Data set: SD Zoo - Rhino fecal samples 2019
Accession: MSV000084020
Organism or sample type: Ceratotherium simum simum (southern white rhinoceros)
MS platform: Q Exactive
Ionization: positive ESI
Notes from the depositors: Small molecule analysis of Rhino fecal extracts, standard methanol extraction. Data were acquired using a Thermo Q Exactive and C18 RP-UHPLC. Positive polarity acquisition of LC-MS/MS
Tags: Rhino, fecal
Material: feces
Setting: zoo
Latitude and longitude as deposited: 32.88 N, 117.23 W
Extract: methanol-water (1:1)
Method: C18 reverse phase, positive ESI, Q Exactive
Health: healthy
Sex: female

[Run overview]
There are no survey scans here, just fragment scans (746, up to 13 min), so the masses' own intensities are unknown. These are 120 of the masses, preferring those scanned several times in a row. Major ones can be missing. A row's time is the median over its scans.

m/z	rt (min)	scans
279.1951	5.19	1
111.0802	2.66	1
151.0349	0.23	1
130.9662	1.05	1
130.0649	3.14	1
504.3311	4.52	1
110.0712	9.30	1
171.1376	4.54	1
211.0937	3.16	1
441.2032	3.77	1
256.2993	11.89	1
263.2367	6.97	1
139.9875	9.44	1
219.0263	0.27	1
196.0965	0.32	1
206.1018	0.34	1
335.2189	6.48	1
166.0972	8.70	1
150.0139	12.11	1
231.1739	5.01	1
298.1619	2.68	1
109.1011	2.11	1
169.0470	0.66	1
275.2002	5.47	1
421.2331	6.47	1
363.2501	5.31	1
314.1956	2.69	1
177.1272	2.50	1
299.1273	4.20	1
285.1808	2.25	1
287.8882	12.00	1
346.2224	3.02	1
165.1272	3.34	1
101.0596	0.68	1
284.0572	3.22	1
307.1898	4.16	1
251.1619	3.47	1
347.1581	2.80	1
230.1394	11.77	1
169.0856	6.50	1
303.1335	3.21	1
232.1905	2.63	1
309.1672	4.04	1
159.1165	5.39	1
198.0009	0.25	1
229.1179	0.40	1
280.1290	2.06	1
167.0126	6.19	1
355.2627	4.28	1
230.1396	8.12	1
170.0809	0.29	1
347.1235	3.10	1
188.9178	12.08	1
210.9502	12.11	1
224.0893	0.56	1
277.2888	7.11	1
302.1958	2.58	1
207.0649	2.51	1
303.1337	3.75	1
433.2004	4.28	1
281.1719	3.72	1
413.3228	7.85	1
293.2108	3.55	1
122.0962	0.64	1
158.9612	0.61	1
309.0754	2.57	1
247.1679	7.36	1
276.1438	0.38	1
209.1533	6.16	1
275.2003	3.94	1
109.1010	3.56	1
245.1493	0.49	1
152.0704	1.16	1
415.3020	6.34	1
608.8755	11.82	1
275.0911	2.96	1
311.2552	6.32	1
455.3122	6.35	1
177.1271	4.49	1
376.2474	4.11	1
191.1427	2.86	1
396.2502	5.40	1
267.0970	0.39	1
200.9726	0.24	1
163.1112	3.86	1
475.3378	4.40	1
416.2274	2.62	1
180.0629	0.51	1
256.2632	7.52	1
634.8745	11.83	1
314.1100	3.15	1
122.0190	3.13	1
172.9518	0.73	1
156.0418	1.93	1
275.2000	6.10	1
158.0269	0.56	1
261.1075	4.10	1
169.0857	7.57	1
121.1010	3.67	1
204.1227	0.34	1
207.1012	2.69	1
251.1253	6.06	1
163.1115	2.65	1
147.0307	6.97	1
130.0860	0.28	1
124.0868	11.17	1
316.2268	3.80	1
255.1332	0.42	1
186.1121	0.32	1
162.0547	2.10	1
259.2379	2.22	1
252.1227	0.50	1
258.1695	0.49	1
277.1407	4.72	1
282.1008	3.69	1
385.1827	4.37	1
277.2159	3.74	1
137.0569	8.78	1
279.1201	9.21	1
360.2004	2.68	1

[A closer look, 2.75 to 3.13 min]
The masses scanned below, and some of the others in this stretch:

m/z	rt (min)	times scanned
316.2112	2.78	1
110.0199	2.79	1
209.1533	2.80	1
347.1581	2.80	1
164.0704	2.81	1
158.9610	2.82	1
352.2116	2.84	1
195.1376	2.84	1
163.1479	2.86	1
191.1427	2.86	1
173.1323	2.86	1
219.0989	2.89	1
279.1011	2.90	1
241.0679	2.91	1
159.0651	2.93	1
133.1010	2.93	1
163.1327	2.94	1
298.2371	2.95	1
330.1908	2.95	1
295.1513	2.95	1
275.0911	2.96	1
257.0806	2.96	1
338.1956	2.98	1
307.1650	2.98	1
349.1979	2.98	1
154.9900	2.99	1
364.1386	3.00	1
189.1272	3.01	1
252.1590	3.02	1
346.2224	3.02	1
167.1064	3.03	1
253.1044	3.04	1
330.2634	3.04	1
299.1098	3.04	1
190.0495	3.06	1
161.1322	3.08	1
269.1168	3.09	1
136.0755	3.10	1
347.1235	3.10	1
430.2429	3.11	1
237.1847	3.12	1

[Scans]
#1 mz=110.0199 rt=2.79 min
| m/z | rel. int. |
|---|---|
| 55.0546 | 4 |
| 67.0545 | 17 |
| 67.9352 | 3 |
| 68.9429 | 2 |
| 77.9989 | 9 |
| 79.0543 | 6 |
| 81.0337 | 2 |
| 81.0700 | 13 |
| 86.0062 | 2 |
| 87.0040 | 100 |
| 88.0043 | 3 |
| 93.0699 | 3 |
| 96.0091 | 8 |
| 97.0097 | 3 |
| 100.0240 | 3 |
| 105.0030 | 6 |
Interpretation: Likely inorganic or metal-containing ion. This scan alone may not settle the call. Confidence 0.90.

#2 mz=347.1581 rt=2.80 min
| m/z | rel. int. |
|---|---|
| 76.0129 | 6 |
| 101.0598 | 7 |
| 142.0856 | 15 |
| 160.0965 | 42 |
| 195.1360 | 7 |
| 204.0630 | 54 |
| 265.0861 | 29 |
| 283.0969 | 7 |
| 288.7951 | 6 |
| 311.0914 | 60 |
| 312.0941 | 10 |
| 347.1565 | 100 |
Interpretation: By mass alone: 160.0965 C7H14NO3+, 142.0856 C7H12NO2+, 101.0598 C5H9O2+.

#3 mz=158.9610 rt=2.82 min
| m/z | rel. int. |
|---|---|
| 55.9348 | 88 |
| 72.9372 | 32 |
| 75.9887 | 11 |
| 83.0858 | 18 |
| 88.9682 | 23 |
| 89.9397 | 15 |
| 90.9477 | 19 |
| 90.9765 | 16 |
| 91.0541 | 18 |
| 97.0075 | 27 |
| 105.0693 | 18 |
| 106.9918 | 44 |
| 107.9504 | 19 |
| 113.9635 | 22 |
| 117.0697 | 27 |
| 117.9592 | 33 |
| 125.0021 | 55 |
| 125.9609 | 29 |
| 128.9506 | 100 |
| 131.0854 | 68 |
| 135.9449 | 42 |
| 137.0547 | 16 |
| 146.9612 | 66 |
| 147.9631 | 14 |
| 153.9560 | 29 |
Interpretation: Likely inorganic or metal-containing ion. Confidence 0.80.

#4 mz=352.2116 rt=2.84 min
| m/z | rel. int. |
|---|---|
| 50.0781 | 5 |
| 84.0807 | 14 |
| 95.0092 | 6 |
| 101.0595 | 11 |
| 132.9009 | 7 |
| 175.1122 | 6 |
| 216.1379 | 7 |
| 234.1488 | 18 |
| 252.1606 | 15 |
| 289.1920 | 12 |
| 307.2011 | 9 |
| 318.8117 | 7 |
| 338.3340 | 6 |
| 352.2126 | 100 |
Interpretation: Ion formula probably C19H30NO5+. This scan alone may not settle the call.

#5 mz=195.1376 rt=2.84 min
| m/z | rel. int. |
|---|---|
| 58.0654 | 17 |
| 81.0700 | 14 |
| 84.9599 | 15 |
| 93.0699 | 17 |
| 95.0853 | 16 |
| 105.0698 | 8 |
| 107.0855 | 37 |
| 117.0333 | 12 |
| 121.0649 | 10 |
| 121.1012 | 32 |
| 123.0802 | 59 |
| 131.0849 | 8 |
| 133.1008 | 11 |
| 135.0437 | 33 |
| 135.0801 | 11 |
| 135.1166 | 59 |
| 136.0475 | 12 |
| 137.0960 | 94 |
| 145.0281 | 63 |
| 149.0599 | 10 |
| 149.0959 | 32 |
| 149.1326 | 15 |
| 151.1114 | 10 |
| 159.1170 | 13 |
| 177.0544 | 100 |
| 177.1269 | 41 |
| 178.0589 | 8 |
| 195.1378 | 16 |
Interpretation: Composition C12H19O2+; not identified further. Confidence 0.99.
Peaks:
81.0700 = C6H9+
93.0699 = C7H9+
95.0853 = C7H11+
105.0698 = C8H9+
107.0855 = C8H11+
121.0649 = C8H9O+
121.1012 = C9H13+
123.0802 = C8H11O+
131.0849 = C10H11+
133.1008 = C10H13+
135.0801 = C9H11O+
135.1166 = C10H15+
137.0960 = C9H13O+
149.0959 = C10H13O+
149.1326 = C11H17+
151.1114 = C10H15O+
159.1170 = C12H15+
177.1269 = C12H17O+
195.1378 = precursor

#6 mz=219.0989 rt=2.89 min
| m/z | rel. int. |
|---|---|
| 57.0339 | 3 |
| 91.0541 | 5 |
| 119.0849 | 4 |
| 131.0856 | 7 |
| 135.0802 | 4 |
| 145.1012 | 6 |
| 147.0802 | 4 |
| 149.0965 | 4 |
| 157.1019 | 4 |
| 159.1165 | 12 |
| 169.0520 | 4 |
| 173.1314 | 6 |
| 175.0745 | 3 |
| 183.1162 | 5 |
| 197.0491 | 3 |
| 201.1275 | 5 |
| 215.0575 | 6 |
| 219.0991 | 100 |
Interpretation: Composition C11H16NaO3+; not identified further. This ion alone may not settle the call.

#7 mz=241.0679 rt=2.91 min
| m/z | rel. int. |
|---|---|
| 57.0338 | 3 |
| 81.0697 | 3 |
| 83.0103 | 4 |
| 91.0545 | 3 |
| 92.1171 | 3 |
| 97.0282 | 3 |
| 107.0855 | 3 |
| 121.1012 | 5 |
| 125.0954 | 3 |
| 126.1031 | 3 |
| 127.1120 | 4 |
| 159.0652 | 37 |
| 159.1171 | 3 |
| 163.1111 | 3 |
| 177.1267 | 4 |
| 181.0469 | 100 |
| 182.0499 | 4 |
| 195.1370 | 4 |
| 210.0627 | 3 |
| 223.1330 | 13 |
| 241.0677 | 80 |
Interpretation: [M+Na]+ of C9H14O6, probably triacetin, CC(=O)OCC(COC(C)=O)OC(C)=O. Confidence 0.87. Likely class: Glycerolipids.
Possible structures for C9H14O6 [M+Na]+ (probability):
0.87 triacetin, CC(=O)OCC(COC(C)=O)OC(C)=O
0.13 none of these
Peaks:
159.0652 = C7H11O4+
181.0469 = C7H10NaO4+
241.0677 = precursor

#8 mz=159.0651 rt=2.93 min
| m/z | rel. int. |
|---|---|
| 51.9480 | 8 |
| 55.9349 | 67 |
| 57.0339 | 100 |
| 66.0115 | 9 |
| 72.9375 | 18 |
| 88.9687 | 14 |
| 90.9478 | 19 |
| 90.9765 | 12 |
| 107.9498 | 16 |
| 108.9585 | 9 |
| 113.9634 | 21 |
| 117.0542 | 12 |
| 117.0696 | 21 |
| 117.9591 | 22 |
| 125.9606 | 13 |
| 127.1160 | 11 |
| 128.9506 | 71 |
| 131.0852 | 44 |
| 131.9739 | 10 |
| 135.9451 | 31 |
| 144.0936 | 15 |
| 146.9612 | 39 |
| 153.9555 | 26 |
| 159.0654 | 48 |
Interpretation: Ion formula probably C7H11O4+. May be an in-source fragment.

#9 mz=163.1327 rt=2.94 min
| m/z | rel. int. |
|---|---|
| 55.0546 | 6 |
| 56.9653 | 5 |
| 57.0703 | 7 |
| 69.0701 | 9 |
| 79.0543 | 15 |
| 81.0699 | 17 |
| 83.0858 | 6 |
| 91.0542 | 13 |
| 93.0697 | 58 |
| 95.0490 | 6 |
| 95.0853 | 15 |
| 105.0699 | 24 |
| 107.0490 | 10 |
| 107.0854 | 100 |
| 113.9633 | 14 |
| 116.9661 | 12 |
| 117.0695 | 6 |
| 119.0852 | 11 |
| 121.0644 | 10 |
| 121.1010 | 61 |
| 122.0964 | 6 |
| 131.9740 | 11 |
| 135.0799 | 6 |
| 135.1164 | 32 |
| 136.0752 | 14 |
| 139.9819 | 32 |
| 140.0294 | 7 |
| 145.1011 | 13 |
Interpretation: C8H19O3+; most likely C8H18O3 as [M+H]+. No structure assigned.

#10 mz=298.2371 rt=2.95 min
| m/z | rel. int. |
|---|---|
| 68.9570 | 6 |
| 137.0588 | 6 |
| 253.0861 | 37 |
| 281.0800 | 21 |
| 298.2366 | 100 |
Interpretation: Ion formula probably C17H32NO3+. This scan alone may not settle the call.

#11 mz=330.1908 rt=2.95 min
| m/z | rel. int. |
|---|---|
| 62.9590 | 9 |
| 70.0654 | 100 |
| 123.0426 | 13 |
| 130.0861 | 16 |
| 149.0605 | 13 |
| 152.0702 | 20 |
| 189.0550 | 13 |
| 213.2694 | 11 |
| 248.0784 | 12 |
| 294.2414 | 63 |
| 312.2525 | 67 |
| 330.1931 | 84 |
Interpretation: Ion formula probably C16H28NO6+.

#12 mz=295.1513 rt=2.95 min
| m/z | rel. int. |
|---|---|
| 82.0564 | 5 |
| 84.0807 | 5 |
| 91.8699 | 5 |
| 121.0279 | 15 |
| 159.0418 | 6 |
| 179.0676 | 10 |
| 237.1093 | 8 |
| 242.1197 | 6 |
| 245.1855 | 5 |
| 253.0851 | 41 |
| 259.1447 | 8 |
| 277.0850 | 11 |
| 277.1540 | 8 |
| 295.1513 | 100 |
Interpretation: By mass alone: 84.0807 C5H10N+.

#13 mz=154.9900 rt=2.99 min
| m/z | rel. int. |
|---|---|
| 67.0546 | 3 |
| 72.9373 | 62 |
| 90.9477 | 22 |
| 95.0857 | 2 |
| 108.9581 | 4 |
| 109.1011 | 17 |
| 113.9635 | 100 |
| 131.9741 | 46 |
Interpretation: Likely inorganic or metal-containing ion. Confidence 0.80.

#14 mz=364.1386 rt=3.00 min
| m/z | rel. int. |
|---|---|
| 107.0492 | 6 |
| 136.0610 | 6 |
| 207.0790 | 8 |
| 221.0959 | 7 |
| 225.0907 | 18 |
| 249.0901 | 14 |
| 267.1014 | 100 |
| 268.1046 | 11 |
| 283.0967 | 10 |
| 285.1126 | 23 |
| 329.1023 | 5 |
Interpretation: Composition C18H22NO7+; not identified further. This scan alone may not settle the call. Confidence 0.93.
Peaks:
107.0492 = C7H7O+
221.0959 = C16H13O+
225.0907 = C15H13O2+
249.0901 = C17H13O2+
267.1014 = C17H15O3+
283.0967 = C17H15O4+
285.1126 = C17H17O4+
329.1023 = C18H17O6+

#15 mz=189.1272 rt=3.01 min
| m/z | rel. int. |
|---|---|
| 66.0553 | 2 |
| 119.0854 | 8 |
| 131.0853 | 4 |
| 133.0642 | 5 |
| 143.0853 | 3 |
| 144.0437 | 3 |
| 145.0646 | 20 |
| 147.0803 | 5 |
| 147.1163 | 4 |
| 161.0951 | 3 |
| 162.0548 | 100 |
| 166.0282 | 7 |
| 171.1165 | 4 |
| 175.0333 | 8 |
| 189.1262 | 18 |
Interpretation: Composition C13H17O+; not identified further. Much of the strong signal is not assigned to this ion.

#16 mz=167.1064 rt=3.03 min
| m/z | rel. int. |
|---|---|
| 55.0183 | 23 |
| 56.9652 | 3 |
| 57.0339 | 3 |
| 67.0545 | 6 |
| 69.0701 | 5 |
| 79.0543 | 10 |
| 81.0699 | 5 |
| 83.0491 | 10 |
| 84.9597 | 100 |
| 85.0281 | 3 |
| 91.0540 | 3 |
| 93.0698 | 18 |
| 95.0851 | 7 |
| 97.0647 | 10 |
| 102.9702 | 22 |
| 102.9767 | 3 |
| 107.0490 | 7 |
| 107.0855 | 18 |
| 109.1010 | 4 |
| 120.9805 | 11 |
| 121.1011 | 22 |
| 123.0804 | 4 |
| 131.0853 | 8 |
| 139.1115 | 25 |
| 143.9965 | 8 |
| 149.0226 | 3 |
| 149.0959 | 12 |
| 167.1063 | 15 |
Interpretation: Composition C10H15O2+; not identified further. Confidence 0.99.
Peaks:
55.0183 = C3H3O+
67.0545 = C5H7+
69.0701 = C5H9+
79.0543 = C6H7+
81.0699 = C6H9+
83.0491 = C5H7O+
93.0698 = C7H9+
95.0851 = C7H11+
97.0647 = C6H9O+
107.0490 = C7H7O+
107.0855 = C8H11+
121.1011 = C9H13+
131.0853 = C10H11+
139.1115 = C9H15O+
149.0959 = C10H13O+
167.1063 = precursor

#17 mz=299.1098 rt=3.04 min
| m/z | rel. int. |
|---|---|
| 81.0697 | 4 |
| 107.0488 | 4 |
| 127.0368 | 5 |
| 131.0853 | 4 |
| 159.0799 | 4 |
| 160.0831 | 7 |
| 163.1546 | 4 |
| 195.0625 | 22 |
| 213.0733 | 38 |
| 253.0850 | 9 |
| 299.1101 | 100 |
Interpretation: Tentatively 3R-[3R-(3R-Hydroxybutyryloxy)-butyryloxy)buteric acid, CC(O)CC(=O)OC(C)CC(=O)OC(C)CC(=O)O (C12H20O7, [M+Na]+). Confidence 0.68.
Possible structures for C12H20O7 [M+Na]+ (probability):
0.68 3R-[3R-(3R-Hydroxybutyryloxy)-butyryloxy)buteric acid, CC(O)CC(=O)OC(C)CC(=O)OC(C)CC(=O)O
0.32 none of these
Peaks:
81.0697 = C6H9+
107.0488 = C7H7O+
127.0368 = C4H8NaO3+
131.0853 = C10H11+
159.0799 = C11H11O+
195.0625 = C8H12NaO4+
213.0733 = C8H14NaO5+
299.1101 = precursor

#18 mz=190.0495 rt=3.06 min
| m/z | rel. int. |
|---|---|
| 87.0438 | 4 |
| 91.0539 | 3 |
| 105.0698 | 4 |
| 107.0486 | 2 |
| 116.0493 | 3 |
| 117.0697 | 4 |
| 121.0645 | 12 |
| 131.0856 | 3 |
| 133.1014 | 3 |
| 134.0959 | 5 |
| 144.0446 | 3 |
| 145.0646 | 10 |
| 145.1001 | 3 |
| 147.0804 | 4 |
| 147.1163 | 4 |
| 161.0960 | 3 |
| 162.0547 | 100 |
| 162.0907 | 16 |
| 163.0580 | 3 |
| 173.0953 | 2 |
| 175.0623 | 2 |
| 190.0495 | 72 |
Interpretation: Tentatively Kynurenic acid, O=C(O)c1cc(=O)c2ccccc2[nH]1 (C10H7NO3, [M+H]+). Confidence 0.52. Likely class: Quinolines and derivatives.
Possible structures for C10H7NO3 [M+H]+ (probability):
0.52 Kynurenic acid, O=C(O)c1cc(=O)c2ccccc2[nH]1
0.07 8-hydroxy-2-quinolinecarboxylic acid, O=C(O)c1ccc2cccc(O)c2n1
0.41 none of these
Peaks:
162.0547 = C9H8NO2+
190.0495 = precursor

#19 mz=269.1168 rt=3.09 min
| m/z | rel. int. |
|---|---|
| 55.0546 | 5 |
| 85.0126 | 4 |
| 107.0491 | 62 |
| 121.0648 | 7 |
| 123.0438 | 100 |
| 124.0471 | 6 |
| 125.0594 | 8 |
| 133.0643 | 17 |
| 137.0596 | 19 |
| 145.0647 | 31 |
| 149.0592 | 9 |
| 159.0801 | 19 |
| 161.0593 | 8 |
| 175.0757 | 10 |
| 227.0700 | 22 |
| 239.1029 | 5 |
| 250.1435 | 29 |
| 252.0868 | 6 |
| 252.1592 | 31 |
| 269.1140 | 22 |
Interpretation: C17H17O3+; most likely C17H16O3 as [M+H]+. No structure assigned. Confidence 0.75.
Peaks:
55.0546 = C4H7+
107.0491 = C7H7O+
121.0648 = C8H9O+
123.0438 = C7H7O2+
125.0594 = C7H9O2+
133.0643 = C9H9O+
137.0596 = C8H9O2+
145.0647 = C10H9O+
149.0592 = C9H9O2+
159.0801 = C11H11O+
161.0593 = C10H9O2+
175.0757 = C11H11O2+
227.0700 = C14H11O3+
269.1140 = precursor

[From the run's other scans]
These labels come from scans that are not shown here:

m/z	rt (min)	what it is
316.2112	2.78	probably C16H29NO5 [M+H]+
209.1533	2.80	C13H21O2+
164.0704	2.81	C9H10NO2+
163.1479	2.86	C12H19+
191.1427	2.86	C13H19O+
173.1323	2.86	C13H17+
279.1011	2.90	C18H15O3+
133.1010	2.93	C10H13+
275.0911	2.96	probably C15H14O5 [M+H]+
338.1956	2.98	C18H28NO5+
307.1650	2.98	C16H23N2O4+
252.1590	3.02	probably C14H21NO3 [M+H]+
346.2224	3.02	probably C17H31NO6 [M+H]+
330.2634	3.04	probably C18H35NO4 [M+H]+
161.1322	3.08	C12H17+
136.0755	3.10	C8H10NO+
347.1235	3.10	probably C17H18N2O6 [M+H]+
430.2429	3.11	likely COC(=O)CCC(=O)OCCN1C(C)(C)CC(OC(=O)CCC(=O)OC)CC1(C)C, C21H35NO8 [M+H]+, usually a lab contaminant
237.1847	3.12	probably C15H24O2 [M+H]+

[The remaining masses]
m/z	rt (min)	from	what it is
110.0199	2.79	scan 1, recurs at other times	probably an inorganic or metal-containing ion (perhaps background, or a peak's tail)
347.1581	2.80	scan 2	unknown
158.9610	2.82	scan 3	probably an inorganic or metal-containing ion
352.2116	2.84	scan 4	tentatively C19H30NO5+
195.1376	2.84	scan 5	C12H19O2+
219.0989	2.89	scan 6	probably C11H16NaO3+
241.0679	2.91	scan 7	likely triacetin, C9H14O6 [M+Na]+
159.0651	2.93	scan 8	tentatively C7H11O4+
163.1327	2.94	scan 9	probably C8H18O3 [M+H]+
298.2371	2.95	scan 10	tentatively C17H32NO3+
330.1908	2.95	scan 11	tentatively C16H28NO6+
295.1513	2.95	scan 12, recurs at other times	unknown (perhaps background, or a peak's tail)
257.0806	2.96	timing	probably [M+H-H2O]+ of the molecule that gives 275.0911 (C15H14O5)
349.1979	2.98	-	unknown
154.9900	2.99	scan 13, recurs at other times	probably an inorganic or metal-containing ion (perhaps background, or a peak's tail)
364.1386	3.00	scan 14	probably C18H22NO7+
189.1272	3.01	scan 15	probably C13H17O+ (the spectrum may be mixed)
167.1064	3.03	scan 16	C10H15O2+
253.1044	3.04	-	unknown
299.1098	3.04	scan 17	tentatively 3R-[3R-(3R-Hydroxybutyryloxy)-butyryloxy)buteric acid, C12H20O7 [M+Na]+
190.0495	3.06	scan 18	tentatively Kynurenic acid, C10H7NO3 [M+H]+
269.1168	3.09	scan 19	probably C17H16O3 [M+H]+

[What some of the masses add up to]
- At 2.96 min, 2 masses probably come from one molecule, C15H14O5: 275.0911 [M+H]+ and 257.0806 [M+H-H2O]+.